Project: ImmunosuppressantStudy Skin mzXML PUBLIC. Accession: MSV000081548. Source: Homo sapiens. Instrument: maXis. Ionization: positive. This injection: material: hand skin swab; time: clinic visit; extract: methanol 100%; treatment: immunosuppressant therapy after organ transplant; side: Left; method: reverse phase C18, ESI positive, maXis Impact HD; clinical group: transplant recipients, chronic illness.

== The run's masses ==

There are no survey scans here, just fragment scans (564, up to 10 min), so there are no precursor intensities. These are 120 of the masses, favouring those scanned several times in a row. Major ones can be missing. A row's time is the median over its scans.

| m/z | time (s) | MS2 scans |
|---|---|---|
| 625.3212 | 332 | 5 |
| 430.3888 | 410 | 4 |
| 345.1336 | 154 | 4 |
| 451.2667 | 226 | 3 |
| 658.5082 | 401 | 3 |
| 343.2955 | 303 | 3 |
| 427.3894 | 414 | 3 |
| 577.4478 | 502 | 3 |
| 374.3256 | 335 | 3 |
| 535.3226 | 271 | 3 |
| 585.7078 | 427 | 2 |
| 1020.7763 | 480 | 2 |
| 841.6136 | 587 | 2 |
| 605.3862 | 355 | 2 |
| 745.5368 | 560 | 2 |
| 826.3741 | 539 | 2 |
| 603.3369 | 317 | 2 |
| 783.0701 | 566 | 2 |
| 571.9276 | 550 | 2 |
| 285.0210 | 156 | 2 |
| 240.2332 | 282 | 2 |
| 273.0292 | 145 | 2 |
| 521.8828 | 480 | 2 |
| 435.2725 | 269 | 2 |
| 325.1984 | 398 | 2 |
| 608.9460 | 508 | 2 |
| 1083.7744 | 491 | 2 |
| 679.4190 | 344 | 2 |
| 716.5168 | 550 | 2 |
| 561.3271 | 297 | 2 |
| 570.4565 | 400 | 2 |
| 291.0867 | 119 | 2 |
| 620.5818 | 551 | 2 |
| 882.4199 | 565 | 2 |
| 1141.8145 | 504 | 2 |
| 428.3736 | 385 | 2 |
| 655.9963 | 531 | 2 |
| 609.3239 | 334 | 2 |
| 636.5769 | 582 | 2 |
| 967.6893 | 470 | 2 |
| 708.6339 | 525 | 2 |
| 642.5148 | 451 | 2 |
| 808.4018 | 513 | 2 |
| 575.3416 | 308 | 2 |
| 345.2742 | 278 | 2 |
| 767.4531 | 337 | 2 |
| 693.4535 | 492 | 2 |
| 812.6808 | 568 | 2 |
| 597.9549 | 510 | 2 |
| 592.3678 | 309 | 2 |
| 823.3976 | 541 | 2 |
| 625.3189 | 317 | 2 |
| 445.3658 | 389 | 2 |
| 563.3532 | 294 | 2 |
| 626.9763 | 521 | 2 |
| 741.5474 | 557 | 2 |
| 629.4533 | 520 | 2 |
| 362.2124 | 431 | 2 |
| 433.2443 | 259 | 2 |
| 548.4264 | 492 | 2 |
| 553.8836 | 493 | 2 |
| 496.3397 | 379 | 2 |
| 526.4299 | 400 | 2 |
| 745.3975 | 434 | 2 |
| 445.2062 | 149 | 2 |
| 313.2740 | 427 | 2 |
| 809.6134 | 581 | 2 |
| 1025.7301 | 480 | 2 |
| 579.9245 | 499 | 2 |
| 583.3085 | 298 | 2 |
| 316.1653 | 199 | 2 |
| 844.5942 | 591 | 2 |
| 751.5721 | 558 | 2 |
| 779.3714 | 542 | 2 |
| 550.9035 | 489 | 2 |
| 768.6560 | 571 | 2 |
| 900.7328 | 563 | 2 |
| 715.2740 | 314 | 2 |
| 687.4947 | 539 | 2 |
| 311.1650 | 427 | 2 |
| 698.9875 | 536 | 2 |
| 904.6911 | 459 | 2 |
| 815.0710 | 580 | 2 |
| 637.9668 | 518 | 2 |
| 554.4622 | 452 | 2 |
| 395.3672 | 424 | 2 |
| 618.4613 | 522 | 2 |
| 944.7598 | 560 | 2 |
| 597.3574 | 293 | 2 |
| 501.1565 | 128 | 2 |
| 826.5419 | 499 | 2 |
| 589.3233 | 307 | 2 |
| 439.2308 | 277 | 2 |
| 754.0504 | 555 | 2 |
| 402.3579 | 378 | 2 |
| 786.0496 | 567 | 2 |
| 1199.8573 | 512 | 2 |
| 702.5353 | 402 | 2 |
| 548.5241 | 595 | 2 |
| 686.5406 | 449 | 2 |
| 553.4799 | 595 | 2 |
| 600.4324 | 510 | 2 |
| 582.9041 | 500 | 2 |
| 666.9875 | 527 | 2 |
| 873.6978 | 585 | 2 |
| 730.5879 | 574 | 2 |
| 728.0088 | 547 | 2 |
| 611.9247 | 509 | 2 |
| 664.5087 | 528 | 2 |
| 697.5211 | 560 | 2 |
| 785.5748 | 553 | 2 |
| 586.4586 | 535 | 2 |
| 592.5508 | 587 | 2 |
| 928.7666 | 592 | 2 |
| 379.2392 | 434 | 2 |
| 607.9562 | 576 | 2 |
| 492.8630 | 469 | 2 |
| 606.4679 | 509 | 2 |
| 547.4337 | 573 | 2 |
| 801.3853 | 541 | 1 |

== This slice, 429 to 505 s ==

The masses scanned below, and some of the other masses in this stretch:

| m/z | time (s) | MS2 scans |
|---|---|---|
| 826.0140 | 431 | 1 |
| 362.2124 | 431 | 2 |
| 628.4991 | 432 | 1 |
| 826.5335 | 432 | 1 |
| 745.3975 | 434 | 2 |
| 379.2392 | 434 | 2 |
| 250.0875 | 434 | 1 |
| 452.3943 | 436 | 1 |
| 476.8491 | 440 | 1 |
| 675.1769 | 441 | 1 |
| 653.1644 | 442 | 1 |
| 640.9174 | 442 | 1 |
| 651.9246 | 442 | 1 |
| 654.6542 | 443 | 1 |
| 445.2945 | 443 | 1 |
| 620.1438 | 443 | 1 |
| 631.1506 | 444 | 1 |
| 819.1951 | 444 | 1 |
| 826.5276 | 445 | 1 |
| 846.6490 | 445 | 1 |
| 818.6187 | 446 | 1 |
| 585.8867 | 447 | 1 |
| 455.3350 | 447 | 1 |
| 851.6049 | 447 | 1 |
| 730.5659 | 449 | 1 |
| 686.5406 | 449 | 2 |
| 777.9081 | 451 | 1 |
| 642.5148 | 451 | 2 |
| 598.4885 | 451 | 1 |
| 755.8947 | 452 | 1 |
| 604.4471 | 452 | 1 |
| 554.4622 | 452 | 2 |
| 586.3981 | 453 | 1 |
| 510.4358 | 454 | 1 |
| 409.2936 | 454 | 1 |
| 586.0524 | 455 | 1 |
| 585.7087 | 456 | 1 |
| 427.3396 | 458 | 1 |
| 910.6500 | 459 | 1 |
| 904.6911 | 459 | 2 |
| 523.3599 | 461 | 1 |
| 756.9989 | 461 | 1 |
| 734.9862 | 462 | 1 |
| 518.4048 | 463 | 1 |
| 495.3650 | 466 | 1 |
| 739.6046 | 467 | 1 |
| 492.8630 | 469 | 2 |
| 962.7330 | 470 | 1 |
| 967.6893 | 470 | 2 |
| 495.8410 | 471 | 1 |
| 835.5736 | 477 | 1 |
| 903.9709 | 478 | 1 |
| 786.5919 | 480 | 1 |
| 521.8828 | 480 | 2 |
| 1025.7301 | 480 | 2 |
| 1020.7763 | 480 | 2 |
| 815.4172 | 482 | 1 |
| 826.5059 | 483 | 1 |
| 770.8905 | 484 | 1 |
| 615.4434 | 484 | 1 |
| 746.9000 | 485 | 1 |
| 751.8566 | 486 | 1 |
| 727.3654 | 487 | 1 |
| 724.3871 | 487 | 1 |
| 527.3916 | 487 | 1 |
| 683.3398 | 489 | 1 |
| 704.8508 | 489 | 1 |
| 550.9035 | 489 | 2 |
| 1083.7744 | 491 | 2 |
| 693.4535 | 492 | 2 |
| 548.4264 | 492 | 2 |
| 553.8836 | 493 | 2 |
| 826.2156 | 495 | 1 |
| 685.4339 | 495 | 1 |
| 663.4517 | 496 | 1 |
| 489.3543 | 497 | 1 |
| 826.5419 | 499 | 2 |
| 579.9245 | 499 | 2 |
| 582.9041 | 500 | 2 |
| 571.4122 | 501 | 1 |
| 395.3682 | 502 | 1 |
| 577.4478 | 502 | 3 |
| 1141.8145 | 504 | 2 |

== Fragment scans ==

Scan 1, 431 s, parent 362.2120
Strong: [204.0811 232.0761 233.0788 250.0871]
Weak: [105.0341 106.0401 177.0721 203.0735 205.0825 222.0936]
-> [M+H]+ of C24H27NO2. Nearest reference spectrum Octocrylene, CCCCC(CC)COC(=O)C(C#N)=C(c1ccccc1)c1ccccc1; the fit is partial, so an isomer is as likely. Compound class: Benzenoids > Benzene and substituted derivatives.
Peak assignments:
250.0871 = C16H12NO2+
232.0761 = C16H10NO+
204.0811 = C15H10N+
105.0341 = C7H5O+

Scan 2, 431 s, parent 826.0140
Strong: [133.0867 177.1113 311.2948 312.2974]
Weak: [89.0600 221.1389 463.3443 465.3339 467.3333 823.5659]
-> Small ions: 89.0600 C4H9O2+.

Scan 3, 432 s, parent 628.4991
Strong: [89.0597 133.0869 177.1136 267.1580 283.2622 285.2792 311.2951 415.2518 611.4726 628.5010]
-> Likely formula C32H66O10 ([M+NH4]+, ion C32H70NO10+). Confidence 0.98.
Peak assignments:
628.5010 = C32H70NO10+ precursor
611.4726 = C32H67O10+ loss of NH3
415.2518 = C18H39O10+
311.2951 = C20H39O2+
285.2792 = C18H37O2+
267.1580 = C15H23O4+
89.0597 = C4H9O2+
Ranked candidates for C32H66O10 [M+NH4]+:
CCCCCCCCCCCCCCOCCOCCOCCOCCOCCOCCOCCOCCOCCO, p=0.45
something else, p=0.55

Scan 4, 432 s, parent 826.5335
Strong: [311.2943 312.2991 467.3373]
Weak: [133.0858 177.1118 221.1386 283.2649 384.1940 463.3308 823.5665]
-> A weak lead: PC 40:9;O, C48H78NO9P, [M+H-H2O]+. This scan alone may not settle the call. Confidence 0.61.
Peak assignments:
311.2943 = C20H39O2+

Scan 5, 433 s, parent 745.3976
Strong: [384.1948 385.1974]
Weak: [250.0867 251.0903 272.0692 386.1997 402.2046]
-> Appears at about the same time as scan 1, and the two masses fit one molecule, C24H27NO2, as [M+H]+ there and [2M+Na]+ here. That would make the ion C48H54N2NaO4+.

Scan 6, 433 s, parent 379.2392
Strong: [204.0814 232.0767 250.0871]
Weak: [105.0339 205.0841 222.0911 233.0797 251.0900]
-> Appears at about the same time as scan 1, and the two masses fit one molecule, C24H27NO2, as [M+H]+ there and [M+NH4]+ here. [M+NH4]+ of C24H27NO2; best candidate, uncertain: Octocrylene, CCCCC(CC)COC(=O)C(C#N)=C(c1ccccc1)c1ccccc1. Some main peaks are unassigned, so the spectrum may be mixed.

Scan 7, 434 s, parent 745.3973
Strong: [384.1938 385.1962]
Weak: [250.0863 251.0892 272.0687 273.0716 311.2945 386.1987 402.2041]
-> Appears at about the same time as scan 1, and together they fit one molecule, C24H27NO2, as [M+H]+ there and [2M+Na]+ here. So this ion is probably C48H54N2NaO4+.
Peak assignments:
311.2945 = C20H39O2+
272.0687 = C16H11NNaO2+

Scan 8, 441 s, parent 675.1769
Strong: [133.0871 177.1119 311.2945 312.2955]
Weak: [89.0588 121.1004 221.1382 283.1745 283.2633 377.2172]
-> Small ions: 89.0588 C4H9O2+.

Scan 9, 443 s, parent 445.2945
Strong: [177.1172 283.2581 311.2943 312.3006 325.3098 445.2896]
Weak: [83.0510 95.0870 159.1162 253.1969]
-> Tentative composition C27H41O5+.

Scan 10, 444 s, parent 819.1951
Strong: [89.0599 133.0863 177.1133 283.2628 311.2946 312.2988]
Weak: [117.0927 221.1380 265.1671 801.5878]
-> Small ions: 89.0599 C4H9O2+. Commonly read as 89.0599 (polyethylene glycol unit), though other structures fit.

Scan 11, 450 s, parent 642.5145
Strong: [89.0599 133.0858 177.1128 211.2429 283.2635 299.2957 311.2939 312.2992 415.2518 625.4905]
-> Likely formula C33H68O10 ([M+NH4]+, ion C33H72NO10+). Confidence 0.97.
Peak assignments:
625.4905 = C33H69O10+ loss of NH3
415.2518 = C18H39O10+
311.2939 = C20H39O2+
299.2957 = C19H39O2+
211.2429 = C15H31+
89.0599 = C4H9O2+
Ranked candidates for C33H68O10 [M+NH4]+:
CCCCCCCCCCCCCCCOCCOCCOCCOCCOCCOCCOCCOCCOCCO, p=0.45
something else, p=0.55

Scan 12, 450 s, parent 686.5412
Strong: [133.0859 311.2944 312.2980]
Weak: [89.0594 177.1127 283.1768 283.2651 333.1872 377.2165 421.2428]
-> [M+NH4]+ of C35H72O11; a weak lead is CCCCCCCCCCCCCCCOCCOCCOCCOCCOCCOCCOCCOCCOCCOCCO or something close to it. Confidence 0.52.
Peak assignments:
311.2944 = C20H39O2+
283.1768 = C12H27O7+
89.0594 = C4H9O2+

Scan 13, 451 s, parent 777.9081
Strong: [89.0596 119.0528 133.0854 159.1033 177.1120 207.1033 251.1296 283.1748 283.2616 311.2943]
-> Small ions: 89.0596 C4H9O2+. Commonly read as 89.0596 (polyethylene glycol unit), though other structures fit.

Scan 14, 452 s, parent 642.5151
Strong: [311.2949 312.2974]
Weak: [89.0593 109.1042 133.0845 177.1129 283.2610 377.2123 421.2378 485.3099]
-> [M+NH4]+ of C33H68O10; a weak lead is CCCCCCCCCCCCCCCOCCOCCOCCOCCOCCOCCOCCOCCOCCO or something close to it. Confidence 0.50. Class: Organooxygen compounds. This scan alone may not settle the call.
Peak assignments:
311.2949 = C20H39O2+
89.0593 = C4H9O2+
Ranked candidates for C33H68O10 [M+NH4]+:
CCCCCCCCCCCCCCCOCCOCCOCCOCCOCCOCCOCCOCCOCCO, p=0.39
something else, p=0.61

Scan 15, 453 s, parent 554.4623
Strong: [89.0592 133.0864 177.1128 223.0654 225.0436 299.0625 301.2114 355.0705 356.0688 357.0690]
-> Small ions: 89.0592 C4H9O2+. Commonly read as 89.0592 (polyethylene glycol unit), though other structures fit.

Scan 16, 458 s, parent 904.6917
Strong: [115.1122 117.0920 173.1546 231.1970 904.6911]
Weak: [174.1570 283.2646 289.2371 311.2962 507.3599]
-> Tentative composition C46H98NO15+. This ion alone may not settle the call. Confidence 0.62.
Peak assignments:
904.6911 = C46H98NO15+ precursor
311.2962 = C20H39O2+
289.2371 = C16H33O4+
231.1970 = C13H27O3+
173.1546 = C10H21O2+
117.0920 = C6H13O2+
115.1122 = C7H15O+

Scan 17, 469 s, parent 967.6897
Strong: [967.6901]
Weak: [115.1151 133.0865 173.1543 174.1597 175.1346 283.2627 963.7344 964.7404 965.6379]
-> Small ions: 173.1543 C10H21O2+.

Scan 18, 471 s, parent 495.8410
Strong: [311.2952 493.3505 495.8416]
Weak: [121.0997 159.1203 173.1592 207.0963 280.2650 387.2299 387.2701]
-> Unassigned.

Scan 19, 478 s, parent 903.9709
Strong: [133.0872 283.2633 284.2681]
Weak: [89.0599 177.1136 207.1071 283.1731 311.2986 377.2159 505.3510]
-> Small ions: 89.0599 C4H9O2+.

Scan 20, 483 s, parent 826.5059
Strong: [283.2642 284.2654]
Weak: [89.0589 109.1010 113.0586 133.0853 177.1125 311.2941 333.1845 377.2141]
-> Small ions: 109.1010 C8H13+, 89.0589 C4H9O2+.

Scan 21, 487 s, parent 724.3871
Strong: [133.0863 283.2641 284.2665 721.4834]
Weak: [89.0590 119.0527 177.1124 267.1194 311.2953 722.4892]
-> Small ions: 89.0590 C4H9O2+.

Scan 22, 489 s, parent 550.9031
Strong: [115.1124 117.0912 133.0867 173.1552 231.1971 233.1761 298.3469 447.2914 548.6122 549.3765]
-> Small ions: 115.1124 C7H15O+.

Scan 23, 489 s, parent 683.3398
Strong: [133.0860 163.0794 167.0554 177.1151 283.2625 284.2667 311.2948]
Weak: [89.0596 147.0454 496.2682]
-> Small ions: 89.0596 C4H9O2+.

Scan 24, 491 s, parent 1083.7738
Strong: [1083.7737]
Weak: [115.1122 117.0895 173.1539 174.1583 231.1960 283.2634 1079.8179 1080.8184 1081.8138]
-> Small ions: 115.1122 C7H15O+.

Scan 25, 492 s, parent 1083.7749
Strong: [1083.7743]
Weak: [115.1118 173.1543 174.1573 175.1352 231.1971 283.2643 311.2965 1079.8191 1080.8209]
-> Small ions: 173.1543 C10H21O2+.

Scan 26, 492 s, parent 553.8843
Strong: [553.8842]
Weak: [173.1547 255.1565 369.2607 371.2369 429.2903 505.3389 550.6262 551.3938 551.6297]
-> Small ions: 173.1547 C10H21O2+.

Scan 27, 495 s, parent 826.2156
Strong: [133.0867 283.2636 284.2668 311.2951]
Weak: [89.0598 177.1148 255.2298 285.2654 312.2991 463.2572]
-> Small ions: 89.0598 C4H9O2+.

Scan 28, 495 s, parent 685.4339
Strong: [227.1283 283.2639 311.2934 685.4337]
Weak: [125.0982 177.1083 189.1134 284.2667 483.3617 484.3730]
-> Ion formula C42H63NaO4P+; adduct and structure open. This ion alone may not settle the call.

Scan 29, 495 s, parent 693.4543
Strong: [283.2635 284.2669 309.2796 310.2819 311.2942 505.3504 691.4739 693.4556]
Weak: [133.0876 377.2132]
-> Tentative composition C37H66NaO10+.
Peak assignments:
693.4556 = C37H66NaO10+ precursor
311.2942 = C20H39O2+
309.2796 = C20H37O2+

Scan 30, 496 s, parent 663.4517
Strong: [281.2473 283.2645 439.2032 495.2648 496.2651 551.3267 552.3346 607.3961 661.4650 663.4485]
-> No annotation.

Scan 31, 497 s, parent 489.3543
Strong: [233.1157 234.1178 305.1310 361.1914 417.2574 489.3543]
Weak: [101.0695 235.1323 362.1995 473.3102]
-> Tentative composition C28H50NaO5+.

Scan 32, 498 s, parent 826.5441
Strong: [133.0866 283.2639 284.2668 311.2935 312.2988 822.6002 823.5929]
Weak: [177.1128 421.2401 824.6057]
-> A weak lead: PI 32:1, C41H77O13P, [M+NH4]+. This scan alone may not settle the call. Confidence 0.64.
Peak assignments:
311.2935 = C20H39O2+

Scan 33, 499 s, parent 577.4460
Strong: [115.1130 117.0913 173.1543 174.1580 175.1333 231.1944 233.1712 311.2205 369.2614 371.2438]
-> Tentative composition C35H61O6+. This scan alone may not settle the call. Confidence 0.83.
Peak assignments:
371.2438 = C20H35O6+
369.2614 = C21H37O5+
311.2205 = C18H31O4+
231.1944 = C13H27O3+
175.1333 = C9H19O3+
173.1543 = C10H21O2+
117.0913 = C6H13O2+

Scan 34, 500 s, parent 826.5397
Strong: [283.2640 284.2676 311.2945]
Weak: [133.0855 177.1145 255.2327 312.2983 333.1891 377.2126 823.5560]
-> A weak lead: PI 32:1, C41H77O13P, [M+NH4]+. This scan alone may not settle the call. Confidence 0.57.
Peak assignments:
377.2126 = C25H29O3+
333.1891 = C16H29O7+
311.2945 = C20H39O2+
255.2327 = C16H31O2+

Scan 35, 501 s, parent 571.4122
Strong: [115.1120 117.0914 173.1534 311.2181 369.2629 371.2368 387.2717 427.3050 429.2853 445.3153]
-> Small ions: 117.0914 C6H13O2+.

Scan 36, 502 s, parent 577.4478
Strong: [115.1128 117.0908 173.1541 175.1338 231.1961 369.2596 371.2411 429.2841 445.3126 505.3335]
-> Tentative composition C35H61O6+. This scan alone may not settle the call. Confidence 0.83.
Peak assignments:
371.2411 = C20H35O6+
231.1961 = C13H27O3+
175.1338 = C9H19O3+
173.1541 = C10H21O2+
117.0908 = C6H13O2+
115.1128 = C7H15O+

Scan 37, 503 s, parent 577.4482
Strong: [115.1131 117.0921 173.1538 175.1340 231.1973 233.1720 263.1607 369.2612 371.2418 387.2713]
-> Tentative composition C35H61O6+. This scan alone may not settle the call.

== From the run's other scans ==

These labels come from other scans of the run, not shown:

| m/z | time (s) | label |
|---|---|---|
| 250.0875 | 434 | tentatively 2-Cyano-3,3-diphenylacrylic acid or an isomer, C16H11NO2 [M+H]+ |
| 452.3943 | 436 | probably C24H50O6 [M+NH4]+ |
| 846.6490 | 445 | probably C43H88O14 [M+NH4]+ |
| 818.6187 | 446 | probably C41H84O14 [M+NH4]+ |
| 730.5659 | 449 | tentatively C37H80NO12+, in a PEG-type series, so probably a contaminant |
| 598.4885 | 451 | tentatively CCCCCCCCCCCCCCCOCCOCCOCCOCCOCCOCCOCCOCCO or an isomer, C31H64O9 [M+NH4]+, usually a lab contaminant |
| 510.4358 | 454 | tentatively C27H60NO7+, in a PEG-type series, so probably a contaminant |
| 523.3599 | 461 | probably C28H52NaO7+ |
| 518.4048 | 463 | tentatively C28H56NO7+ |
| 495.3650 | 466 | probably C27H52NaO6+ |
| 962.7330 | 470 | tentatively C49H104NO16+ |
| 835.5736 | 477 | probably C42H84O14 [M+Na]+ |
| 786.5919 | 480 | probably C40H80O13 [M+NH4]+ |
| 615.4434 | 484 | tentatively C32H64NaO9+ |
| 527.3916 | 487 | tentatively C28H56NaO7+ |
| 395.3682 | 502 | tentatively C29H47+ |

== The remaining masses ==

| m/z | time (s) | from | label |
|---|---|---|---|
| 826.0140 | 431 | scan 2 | unassigned |
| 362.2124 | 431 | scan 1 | tentatively Octocrylene or an isomer, C24H27NO2 [M+H]+, usually a lab contaminant |
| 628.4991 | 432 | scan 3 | probably C32H66O10 [M+NH4]+ |
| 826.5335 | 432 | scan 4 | tentatively PC 40:9;O, C48H78NO9P [M+H-H2O]+ |
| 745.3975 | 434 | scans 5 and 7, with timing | probably [2M+Na]+ of the molecule that gives 362.2124 (tentatively Octocrylene or an isomer), usually a lab contaminant |
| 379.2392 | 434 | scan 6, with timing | probably [M+NH4]+ of the molecule that gives 362.2124 (tentatively Octocrylene or an isomer), usually a lab contaminant |
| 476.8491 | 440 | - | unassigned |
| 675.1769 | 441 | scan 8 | unassigned |
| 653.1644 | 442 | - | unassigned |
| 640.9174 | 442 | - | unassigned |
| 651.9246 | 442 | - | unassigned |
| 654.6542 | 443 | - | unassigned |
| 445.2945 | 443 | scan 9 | tentatively C27H41O5+ |
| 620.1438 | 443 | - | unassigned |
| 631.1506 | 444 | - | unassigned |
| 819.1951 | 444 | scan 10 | unassigned |
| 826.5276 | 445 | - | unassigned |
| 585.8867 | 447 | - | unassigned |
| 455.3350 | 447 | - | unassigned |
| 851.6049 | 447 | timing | probably [M+Na]+ of the molecule that gives 846.6490 (C43H88O14) |
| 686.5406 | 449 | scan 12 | tentatively CCCCCCCCCCCCCCCOCCOCCOCCOCCOCCOCCOCCOCCOCCOCCO or an isomer, C35H72O11 [M+NH4]+, usually a lab contaminant |
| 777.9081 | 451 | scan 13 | unassigned |
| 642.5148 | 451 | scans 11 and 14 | tentatively CCCCCCCCCCCCCCCOCCOCCOCCOCCOCCOCCOCCOCCOCCO or an isomer, C33H68O10 [M+NH4]+, usually a lab contaminant |
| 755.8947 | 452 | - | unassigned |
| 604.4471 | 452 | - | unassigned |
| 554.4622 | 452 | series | probably an ethoxylated polymer, in a series 44.026 Da apart in neutral mass |
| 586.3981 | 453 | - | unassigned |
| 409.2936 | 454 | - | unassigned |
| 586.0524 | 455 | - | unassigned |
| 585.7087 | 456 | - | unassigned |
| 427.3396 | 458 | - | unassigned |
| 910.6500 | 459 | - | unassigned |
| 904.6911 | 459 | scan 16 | tentatively C46H98NO15+ |
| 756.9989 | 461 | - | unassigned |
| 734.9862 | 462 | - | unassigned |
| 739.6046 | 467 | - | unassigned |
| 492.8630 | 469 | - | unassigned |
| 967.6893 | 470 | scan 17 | unassigned |
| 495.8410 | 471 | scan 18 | unassigned |
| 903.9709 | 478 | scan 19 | unassigned |
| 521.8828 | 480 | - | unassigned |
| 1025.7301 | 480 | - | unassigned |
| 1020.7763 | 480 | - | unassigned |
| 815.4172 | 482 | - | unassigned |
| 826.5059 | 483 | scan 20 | unassigned |
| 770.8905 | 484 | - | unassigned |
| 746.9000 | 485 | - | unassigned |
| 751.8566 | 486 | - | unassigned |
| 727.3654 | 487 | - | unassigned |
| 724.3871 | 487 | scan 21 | unassigned |
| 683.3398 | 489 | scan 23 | unassigned |
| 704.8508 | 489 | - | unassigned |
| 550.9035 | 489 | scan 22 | unassigned |
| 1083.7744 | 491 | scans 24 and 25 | unassigned |
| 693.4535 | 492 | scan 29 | tentatively C37H66NaO10+ |
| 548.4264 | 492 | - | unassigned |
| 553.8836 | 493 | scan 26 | unassigned |
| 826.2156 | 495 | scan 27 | unassigned |
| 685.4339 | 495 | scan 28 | probably C42H63NaO4P+ |
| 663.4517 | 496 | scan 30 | unassigned |
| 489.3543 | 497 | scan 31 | tentatively C28H50NaO5+ |
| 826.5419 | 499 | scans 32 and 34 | tentatively PI 32:1, C41H77O13P [M+NH4]+ |
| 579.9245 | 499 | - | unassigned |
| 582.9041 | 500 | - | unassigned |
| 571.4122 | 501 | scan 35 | unassigned |
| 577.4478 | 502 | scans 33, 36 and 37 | tentatively C35H61O6+ |
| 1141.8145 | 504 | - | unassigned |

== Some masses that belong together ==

- At 431 s, 3 masses probably come from one molecule, tentatively Octocrylene or an isomer (C24H27NO2), usually a lab contaminant: 362.2124 [M+H]+, 379.2392 [M+NH4]+ and 745.3975 [2M+Na]+.
- At 445 s, 2 masses probably come from one molecule, C43H88O14: 846.6490 [M+NH4]+ and 851.6049 [M+Na]+.